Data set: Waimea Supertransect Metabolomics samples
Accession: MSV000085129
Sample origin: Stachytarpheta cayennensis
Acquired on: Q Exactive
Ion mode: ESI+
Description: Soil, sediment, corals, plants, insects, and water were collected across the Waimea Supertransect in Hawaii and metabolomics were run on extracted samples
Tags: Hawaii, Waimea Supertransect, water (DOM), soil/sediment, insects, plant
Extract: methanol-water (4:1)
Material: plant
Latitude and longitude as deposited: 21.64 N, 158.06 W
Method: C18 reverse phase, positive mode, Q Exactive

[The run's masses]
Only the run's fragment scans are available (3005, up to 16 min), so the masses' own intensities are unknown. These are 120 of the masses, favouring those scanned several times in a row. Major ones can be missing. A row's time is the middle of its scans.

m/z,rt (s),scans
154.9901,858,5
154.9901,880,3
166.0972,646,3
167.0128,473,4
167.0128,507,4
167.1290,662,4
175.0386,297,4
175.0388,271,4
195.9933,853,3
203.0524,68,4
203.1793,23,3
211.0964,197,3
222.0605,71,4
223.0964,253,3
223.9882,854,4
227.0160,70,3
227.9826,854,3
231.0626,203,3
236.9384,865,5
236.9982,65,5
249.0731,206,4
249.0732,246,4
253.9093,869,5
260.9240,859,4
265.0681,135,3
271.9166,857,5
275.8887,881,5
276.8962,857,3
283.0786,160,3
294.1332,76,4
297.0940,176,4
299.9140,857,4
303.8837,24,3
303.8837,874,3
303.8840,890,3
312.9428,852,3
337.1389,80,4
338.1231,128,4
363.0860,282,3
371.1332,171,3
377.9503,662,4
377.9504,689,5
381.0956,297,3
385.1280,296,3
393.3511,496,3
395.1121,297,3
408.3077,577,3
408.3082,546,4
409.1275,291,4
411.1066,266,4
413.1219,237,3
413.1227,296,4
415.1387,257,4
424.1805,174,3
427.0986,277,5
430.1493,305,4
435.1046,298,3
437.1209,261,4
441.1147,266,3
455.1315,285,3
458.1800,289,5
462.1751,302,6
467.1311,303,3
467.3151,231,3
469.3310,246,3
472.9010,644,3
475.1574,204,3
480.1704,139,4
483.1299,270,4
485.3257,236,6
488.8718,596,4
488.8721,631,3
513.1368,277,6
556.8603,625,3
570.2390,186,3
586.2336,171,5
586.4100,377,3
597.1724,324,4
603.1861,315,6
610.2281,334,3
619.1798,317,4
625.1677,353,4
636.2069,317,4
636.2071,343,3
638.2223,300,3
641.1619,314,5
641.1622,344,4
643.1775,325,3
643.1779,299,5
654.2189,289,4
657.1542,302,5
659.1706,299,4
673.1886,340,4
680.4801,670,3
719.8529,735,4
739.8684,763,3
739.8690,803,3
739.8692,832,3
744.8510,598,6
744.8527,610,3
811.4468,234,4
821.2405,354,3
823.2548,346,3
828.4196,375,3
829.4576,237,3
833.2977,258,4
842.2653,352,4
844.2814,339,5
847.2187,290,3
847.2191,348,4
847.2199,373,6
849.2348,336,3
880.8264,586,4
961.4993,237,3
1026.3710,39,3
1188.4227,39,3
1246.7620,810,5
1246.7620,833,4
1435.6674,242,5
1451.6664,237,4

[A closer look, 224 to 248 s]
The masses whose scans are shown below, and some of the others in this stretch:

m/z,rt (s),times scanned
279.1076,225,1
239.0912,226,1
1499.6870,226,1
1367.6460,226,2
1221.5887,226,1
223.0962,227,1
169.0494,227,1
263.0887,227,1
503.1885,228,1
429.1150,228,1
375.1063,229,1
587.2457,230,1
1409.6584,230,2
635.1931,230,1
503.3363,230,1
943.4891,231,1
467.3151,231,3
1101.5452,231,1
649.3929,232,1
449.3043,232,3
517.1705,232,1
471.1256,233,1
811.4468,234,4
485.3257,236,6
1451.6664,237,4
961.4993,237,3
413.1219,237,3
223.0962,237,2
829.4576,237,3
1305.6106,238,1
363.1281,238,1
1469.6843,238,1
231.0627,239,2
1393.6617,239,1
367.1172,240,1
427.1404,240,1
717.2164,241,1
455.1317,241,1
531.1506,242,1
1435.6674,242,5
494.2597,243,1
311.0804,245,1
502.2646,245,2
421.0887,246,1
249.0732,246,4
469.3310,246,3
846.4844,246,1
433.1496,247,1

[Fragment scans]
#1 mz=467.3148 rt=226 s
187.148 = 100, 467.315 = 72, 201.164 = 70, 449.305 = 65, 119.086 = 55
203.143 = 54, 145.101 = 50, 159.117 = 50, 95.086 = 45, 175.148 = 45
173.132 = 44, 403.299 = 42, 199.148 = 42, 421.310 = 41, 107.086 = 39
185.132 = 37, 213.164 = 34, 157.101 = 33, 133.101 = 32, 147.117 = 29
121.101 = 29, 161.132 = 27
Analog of Dysolenticin B (CC(C)=CC1C=C(C2CCC3(C)C4=CCC5C(C)(C)C(=O)CCC5(C)C4CCC23C)C(=O)O1); mass difference +15.9949, +O. So [M+H]+ of C30H42O4. The link is tentative.
Assigned peaks: 107.086: C8H11+; 119.086: C9H11+; 121.101: C9H13+; 133.101: C10H13+; 145.101: C11H13+; 147.117: C11H15+; 157.101: C12H13+; 159.117: C12H15+; 161.132: C12H17+; 173.132: C13H17+; 175.148: C13H19+; 185.132: C14H17+; 187.148: C14H19+; 199.148: C15H19+; 201.164: C15H21+; 203.143: C14H19O+; 213.164: C16H21+; 403.299: C29H39O+; 421.310: C29H41O2+; 449.305: C30H41O3+; 467.315: precursor

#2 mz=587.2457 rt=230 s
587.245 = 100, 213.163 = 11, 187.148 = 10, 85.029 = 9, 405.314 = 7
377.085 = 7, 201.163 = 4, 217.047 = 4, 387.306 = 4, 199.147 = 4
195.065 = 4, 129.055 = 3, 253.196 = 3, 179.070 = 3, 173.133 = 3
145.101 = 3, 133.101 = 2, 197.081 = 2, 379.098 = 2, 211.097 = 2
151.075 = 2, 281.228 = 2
Best ion formula, uncertain: C29H40NaO11+. This scan alone may not settle the call. Estimated probability 0.78.
Assigned peaks: 85.029: C4H5O2+; 129.055: C6H9O3+; 133.101: C10H13+; 145.101: C11H13+; 151.075: C9H11O2+; 173.133: C13H17+; 179.070: C10H11O3+; 187.148: C14H19+; 195.065: C10H11O4+; 197.081: C10H13O4+; 201.163: C15H21+; 211.097: C11H15O4+; 213.163: C16H21+; 217.047: C10H10NaO4+; 253.196: C19H25+; 281.228: C21H29+; 377.085: C16H18NaO9+; 587.245: precursor

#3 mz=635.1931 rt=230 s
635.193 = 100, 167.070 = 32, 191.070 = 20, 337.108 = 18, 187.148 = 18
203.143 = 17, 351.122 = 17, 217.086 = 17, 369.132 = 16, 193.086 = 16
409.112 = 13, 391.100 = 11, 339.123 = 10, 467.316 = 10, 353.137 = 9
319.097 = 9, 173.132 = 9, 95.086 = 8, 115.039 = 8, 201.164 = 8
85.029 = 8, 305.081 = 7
Formula candidates: C28H36NaO15+ 0.31. Low-mass fragments fit 173.132 C13H17+, 115.039 C5H7O3+, 95.086 C7H11+, 85.029 C4H5O2+.

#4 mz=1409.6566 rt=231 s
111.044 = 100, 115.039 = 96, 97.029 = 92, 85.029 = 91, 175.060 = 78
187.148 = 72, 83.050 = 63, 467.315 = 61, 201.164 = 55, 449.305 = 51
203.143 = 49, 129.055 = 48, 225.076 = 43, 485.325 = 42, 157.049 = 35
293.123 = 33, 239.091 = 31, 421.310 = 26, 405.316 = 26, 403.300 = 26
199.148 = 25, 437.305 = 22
Low-mass fragments fit 129.055 C6H9O3+, 115.039 C5H7O3+, 111.044 C6H7O2+, 97.029 C5H5O2+, 85.029 C4H5O2+, 83.050 C5H7O+.

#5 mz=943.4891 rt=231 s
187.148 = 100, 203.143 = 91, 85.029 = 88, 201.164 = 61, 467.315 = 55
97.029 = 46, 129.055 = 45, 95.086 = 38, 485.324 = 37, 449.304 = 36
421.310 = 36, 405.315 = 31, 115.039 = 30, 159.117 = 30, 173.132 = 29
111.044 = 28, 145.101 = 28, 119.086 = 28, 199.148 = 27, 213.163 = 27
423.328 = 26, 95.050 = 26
Composition C47H75O19+; not identified further. Estimated probability 0.99.
Assigned peaks: 85.029: C4H5O2+; 95.050: C6H7O+; 95.086: C7H11+; 97.029: C5H5O2+; 111.044: C6H7O2+; 115.039: C5H7O3+; 119.086: C9H11+; 129.055: C6H9O3+; 145.101: C11H13+; 159.117: C12H15+; 173.132: C13H17+; 187.148: C14H19+; 199.148: C15H19+; 201.164: C15H21+; 203.143: C14H19O+; 213.163: C16H21+; 405.315: C29H41O+; 421.310: C29H41O2+; 423.328: C29H43O2+; 449.304: C30H41O3+; 467.315: C30H43O4+

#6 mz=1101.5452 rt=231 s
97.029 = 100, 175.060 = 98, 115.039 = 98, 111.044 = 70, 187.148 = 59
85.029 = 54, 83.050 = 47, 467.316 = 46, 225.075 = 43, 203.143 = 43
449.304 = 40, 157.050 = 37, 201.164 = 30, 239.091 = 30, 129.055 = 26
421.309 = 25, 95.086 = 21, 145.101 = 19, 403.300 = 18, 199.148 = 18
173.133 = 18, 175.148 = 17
Composition C54H85O23+; not identified further. Estimated probability 0.96.
Assigned peaks: 83.050: C5H7O+; 85.029: C4H5O2+; 95.086: C7H11+; 97.029: C5H5O2+; 111.044: C6H7O2+; 115.039: C5H7O3+; 129.055: C6H9O3+; 145.101: C11H13+; 157.050: C7H9O4+; 173.133: C13H17+; 175.060: C7H11O5+; 175.148: C13H19+; 187.148: C14H19+; 199.148: C15H19+; 201.164: C15H21+; 203.143: C14H19O+; 239.091: C12H15O5+; 403.300: C29H39O+; 467.316: C30H43O4+

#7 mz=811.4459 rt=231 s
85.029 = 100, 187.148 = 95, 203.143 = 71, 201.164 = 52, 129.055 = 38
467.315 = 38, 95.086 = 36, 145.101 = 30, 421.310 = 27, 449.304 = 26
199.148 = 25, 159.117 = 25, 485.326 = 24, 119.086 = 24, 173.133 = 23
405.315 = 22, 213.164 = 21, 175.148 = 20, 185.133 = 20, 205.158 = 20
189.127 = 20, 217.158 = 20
C42H67O15+; most likely C42H66O15 as [M+H]+. No structure assigned. Estimated probability 0.89.
Assigned peaks: 85.029: C4H5O2+; 95.086: C7H11+; 119.086: C9H11+; 129.055: C6H9O3+; 145.101: C11H13+; 159.117: C12H15+; 173.133: C13H17+; 175.148: C13H19+; 185.133: C14H17+; 187.148: C14H19+; 189.127: C13H17O+; 199.148: C15H19+; 201.164: C15H21+; 203.143: C14H19O+; 205.158: C14H21O+; 213.164: C16H21+; 217.158: C15H21O+; 405.315: C29H41O+; 421.310: C29H41O2+; 467.315: C30H43O4+; 485.326: C30H45O5+

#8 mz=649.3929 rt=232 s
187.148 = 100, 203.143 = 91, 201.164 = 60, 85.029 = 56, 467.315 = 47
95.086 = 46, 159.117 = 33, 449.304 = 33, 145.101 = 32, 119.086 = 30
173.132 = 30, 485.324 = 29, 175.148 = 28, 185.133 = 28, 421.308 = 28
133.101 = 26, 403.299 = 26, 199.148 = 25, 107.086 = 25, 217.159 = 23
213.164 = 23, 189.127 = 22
C36H57O10+; most likely C36H56O10 as [M+H]+. No structure assigned. Estimated probability 0.91.
Assigned peaks: 85.029: C4H5O2+; 95.086: C7H11+; 107.086: C8H11+; 119.086: C9H11+; 133.101: C10H13+; 145.101: C11H13+; 159.117: C12H15+; 173.132: C13H17+; 175.148: C13H19+; 185.133: C14H17+; 187.148: C14H19+; 189.127: C13H17O+; 199.148: C15H19+; 201.164: C15H21+; 203.143: C14H19O+; 213.164: C16H21+; 217.159: C15H21O+; 467.315: C30H43O4+

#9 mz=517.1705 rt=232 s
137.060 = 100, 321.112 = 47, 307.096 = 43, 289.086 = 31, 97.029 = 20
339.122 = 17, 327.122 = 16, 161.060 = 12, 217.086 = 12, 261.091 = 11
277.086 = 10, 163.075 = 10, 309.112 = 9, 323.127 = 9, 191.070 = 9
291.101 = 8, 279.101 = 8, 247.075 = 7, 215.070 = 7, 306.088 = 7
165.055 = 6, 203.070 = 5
Composition C26H29O11+; not identified further. Estimated probability 0.94.
Assigned peaks: 97.029: C5H5O2+; 137.060: C8H9O2+; 161.060: C10H9O2+; 163.075: C10H11O2+; 165.055: C9H9O3+; 191.070: C11H11O3+; 203.070: C12H11O3+; 215.070: C13H11O3+; 217.086: C13H13O3+; 261.091: C18H13O2+; 277.086: C18H13O3+; 279.101: C18H15O3+; 289.086: C19H13O3+; 307.096: C19H15O4+; 309.112: C19H17O4+; 321.112: C20H17O4+; 323.127: C20H19O4+; 327.122: C19H19O5+; 339.122: C20H19O5+

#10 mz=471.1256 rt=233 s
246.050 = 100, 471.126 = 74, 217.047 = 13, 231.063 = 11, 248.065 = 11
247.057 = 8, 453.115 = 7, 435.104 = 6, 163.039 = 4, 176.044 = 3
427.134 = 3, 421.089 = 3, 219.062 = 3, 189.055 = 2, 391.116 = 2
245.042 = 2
C22H24NaO10+; most likely C22H24O10 as [M+Na]+. No structure assigned. Estimated probability 0.88.
Chance of each structure for C22H24O10 [M+Na]+: COc1cc(C(=O)C(CO)Oc2c(OC)cc(C=CC(=O)O)cc2OC)cc(OC)c1O (in silico), p=22%; something else, p=78%
Assigned peaks: 163.039: C9H7O3+; 217.047: C10H10NaO4+; 231.063: C11H12NaO4+; 246.050: C11H11NaO5+•; 247.057: C11H12NaO5+; 248.065: C11H13NaO5+•; 453.115: C22H22NaO9+; 471.126: precursor

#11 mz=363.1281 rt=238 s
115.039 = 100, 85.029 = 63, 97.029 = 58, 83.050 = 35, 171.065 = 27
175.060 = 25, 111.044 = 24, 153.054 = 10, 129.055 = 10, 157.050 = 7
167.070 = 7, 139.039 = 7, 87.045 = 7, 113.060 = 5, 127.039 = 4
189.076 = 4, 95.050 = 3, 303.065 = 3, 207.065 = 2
Best ion formula, uncertain: C15H23O10+. Estimated probability 0.70.
Assigned peaks: 83.050: C5H7O+; 85.029: C4H5O2+; 87.045: C4H7O2+; 97.029: C5H5O2+; 111.044: C6H7O2+; 113.060: C6H9O2+; 115.039: C5H7O3+; 127.039: C6H7O3+; 129.055: C6H9O3+; 139.039: C7H7O3+; 153.054: C8H9O3+; 157.050: C7H9O4+; 167.070: C9H11O3+; 171.065: C8H11O4+; 175.060: C7H11O5+

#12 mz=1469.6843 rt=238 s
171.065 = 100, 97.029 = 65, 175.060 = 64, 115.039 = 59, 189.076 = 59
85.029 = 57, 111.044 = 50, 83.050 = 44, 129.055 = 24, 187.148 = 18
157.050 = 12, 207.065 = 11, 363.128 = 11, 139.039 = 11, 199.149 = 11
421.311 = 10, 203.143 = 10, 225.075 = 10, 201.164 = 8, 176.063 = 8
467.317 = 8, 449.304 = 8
Low-mass fragments fit 157.050 C7H9O4+, 139.039 C7H7O3+, 129.055 C6H9O3+, 115.039 C5H7O3+, 111.044 C6H7O2+, 97.029 C5H5O2+, 85.029 C4H5O2+, 83.050 C5H7O+.

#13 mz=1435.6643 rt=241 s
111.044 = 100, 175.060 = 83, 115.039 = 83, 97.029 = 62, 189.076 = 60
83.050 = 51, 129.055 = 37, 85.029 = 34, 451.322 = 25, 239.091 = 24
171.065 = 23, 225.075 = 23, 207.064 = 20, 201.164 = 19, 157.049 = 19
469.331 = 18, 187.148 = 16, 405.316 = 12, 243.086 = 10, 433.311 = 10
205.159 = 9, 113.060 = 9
Low-mass fragments fit 129.055 C6H9O3+, 115.039 C5H7O3+, 113.060 C6H9O2+, 111.044 C6H7O2+, 97.029 C5H5O2+, 85.029 C4H5O2+, 83.050 C5H7O+.

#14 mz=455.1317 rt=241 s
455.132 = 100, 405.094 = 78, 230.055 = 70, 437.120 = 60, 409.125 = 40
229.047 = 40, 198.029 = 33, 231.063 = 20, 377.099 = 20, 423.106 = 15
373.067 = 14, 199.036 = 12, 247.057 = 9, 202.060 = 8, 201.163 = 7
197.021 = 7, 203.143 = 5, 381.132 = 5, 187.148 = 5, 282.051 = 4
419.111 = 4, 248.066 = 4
Best ion formula, uncertain: C22H24NaO9+. Another ion of the same compound would help confirm this. Estimated probability 0.81.
Assigned peaks: 187.148: C14H19+; 197.021: C10H6NaO3+; 198.029: C10H7NaO3+•; 199.036: C10H8NaO3+; 201.163: C15H21+; 203.143: C14H19O+; 229.047: C11H10NaO4+; 230.055: C11H11NaO4+•; 231.063: C11H12NaO4+; 247.057: C11H12NaO5+; 377.099: C20H18NaO6+; 381.132: C20H22NaO6+; 409.125: C21H22NaO7+; 423.106: C21H20NaO8+; 437.120: C22H22NaO8+; 455.132: precursor

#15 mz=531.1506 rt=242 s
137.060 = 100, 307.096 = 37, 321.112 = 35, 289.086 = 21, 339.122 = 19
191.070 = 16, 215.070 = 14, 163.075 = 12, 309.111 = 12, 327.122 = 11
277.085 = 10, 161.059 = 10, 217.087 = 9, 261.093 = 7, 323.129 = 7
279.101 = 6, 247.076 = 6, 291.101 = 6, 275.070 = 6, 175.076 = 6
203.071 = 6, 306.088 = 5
Formula candidates: C27H23N4O8+ 0.11.

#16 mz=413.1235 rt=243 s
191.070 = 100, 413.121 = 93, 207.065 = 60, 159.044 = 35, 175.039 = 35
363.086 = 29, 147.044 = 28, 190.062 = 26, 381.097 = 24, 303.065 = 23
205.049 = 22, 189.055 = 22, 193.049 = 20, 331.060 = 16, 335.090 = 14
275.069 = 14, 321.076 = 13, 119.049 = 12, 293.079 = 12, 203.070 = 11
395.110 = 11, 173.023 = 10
The ion at 207.065 would be the monomer if this is a proton-bound dimer.

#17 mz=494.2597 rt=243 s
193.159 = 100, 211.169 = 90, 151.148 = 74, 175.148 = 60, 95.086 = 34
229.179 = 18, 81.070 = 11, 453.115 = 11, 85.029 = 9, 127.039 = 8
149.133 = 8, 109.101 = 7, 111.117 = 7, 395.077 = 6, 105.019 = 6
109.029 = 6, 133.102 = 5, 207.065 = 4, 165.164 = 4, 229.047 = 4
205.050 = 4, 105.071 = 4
C22H40NO11+; most likely C22H36O11 as [M+NH4]+. No structure assigned. Estimated probability 0.97. Class: Fatty Acyls.
Assigned peaks: 81.070: C6H9+; 85.029: C4H5O2+; 95.086: C7H11+; 105.019: C3H5O4+; 109.029: C6H5O2+; 109.101: C8H13+; 111.117: C8H15+; 127.039: C6H7O3+; 133.102: C10H13+; 149.133: C11H17+; 151.148: C11H19+; 165.164: C12H21+; 175.148: C13H19+; 193.159: C13H21O+; 207.065: C11H11O4+; 211.169: C13H23O2+

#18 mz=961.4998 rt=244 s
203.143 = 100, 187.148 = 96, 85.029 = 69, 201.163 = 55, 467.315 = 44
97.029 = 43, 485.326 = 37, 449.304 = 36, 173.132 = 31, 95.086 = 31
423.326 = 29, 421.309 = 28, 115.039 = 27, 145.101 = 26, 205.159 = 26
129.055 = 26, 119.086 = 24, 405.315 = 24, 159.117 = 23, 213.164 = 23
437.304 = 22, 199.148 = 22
[M+H]+ of C47H76O20; a weak lead is CC1OC(OC2C(OC(=O)C34CCC(C)(C)CC3C3=CCC5C6(C)CC(O)C(OC7OC(CO)C(O)C(O)C7O)C(C)(CO)C6C(O)CC5(C)C3(C)CC4O)OCC(O)C2O)C(O)C(O)C1O or something close to it. Estimated probability 0.51. Class: Prenol lipids.
Assigned peaks: 85.029: C4H5O2+; 95.086: C7H11+; 97.029: C5H5O2+; 115.039: C5H7O3+; 119.086: C9H11+; 129.055: C6H9O3+; 145.101: C11H13+; 159.117: C12H15+; 173.132: C13H17+; 187.148: C14H19+; 199.148: C15H19+; 201.163: C15H21+; 203.143: C14H19O+; 205.159: C14H21O+; 213.164: C16H21+; 405.315: C29H41O+; 423.326: C29H43O2+; 449.304: C30H41O3+; 467.315: C30H43O4+; 485.326: C30H45O5+

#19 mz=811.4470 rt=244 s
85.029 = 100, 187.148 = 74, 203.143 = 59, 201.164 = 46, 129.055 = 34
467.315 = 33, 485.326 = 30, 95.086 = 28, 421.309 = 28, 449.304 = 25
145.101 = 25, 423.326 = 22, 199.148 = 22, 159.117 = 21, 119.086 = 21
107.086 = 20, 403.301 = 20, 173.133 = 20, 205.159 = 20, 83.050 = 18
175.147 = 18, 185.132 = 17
C42H67O15+; most likely C42H66O15 as [M+H]+. No structure assigned. Estimated probability 0.88. Class: Prenol lipids.
Assigned peaks: 83.050: C5H7O+; 85.029: C4H5O2+; 95.086: C7H11+; 107.086: C8H11+; 119.086: C9H11+; 129.055: C6H9O3+; 145.101: C11H13+; 159.117: C12H15+; 173.133: C13H17+; 187.148: C14H19+; 199.148: C15H19+; 201.164: C15H21+; 203.143: C14H19O+; 205.159: C14H21O+; 403.301: C29H39O+; 421.309: C29H41O2+; 423.326: C29H43O2+; 449.304: C30H41O3+; 467.315: C30H43O4+; 485.326: C30H45O5+

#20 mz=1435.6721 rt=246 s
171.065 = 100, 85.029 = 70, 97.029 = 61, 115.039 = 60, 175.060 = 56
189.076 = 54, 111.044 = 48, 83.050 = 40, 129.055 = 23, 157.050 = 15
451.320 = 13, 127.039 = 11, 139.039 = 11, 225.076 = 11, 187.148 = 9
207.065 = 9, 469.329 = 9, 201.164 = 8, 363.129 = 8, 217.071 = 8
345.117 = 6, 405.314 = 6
Low-mass fragments fit 139.039 C7H7O3+, 129.055 C6H9O3+, 127.039 C6H7O3+, 115.039 C5H7O3+, 111.044 C6H7O2+, 97.029 C5H5O2+, 85.029 C4H5O2+, 83.050 C5H7O+.

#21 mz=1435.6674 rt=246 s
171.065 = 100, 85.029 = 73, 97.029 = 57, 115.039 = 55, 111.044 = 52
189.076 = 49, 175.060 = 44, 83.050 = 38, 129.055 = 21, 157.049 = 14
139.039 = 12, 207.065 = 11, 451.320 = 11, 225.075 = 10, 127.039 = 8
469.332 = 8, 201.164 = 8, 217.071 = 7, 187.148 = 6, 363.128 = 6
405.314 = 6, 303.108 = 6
Low-mass fragments fit 139.039 C7H7O3+, 129.055 C6H9O3+, 127.039 C6H7O3+, 115.039 C5H7O3+, 111.044 C6H7O2+, 97.029 C5H5O2+, 85.029 C4H5O2+, 83.050 C5H7O+.

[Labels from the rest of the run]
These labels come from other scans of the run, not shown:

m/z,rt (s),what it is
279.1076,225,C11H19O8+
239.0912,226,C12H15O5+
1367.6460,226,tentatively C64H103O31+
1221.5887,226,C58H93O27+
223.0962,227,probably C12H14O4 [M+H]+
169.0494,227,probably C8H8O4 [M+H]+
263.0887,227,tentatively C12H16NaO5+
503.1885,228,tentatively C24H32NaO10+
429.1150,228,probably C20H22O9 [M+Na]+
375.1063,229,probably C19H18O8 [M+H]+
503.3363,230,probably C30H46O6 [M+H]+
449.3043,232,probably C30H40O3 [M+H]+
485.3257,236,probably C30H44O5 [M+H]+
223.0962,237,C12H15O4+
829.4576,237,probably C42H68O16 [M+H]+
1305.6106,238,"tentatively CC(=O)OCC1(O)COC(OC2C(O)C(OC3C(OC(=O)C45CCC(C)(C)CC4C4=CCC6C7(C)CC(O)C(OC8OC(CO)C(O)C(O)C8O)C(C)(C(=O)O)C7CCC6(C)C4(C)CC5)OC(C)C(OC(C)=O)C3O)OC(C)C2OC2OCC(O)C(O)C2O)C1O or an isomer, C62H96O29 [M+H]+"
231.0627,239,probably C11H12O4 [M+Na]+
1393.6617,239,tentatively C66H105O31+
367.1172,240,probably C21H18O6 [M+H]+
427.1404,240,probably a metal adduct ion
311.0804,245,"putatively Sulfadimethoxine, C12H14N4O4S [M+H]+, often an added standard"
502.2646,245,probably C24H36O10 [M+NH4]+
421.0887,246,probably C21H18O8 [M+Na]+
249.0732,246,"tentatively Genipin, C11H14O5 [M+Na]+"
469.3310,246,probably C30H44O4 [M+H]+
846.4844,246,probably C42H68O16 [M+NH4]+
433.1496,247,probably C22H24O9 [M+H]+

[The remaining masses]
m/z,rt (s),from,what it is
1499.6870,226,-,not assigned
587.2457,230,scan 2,tentatively C29H40NaO11+
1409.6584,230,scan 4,not assigned
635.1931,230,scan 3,not assigned
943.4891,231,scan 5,C47H75O19+
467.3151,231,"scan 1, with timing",probably [M+H-H2O]+ of the molecule that gives 485.3257 (C30H44O5)
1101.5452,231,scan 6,C54H85O23+
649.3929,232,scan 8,probably C36H56O10 [M+H]+
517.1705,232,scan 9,C26H29O11+
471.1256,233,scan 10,probably C22H24O10 [M+Na]+
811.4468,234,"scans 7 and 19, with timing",probably [M+H-H2O]+ of the molecule that gives 829.4576 (C42H68O16)
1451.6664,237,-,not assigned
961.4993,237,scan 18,"tentatively CC1OC(OC2C(OC(=O)C34CCC(C)(C)CC3C3=CCC5C6(C)CC(O)C(OC7OC(CO)C(O)C(O)C7O)C(C)(CO)C6C(O)CC5(C)C3(C)CC4O)OCC(O)C2O)C(O)C(O)C1O or an isomer, C47H76O20 [M+H]+"
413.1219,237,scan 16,not assigned
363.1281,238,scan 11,tentatively C15H23O10+
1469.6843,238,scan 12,not assigned
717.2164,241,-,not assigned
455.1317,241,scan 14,tentatively C22H24NaO9+
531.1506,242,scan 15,not assigned
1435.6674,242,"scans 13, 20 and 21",not assigned
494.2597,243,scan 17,probably C22H36O11 [M+NH4]+

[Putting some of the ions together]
- At 236 s, 2 masses probably come from one molecule, C30H44O5: 485.3257 [M+H]+ and 467.3151 [M+H-H2O]+.
- At 237 s, 2 masses probably come from one molecule, C42H68O16: 829.4576 [M+H]+ and 811.4468 [M+H-H2O]+.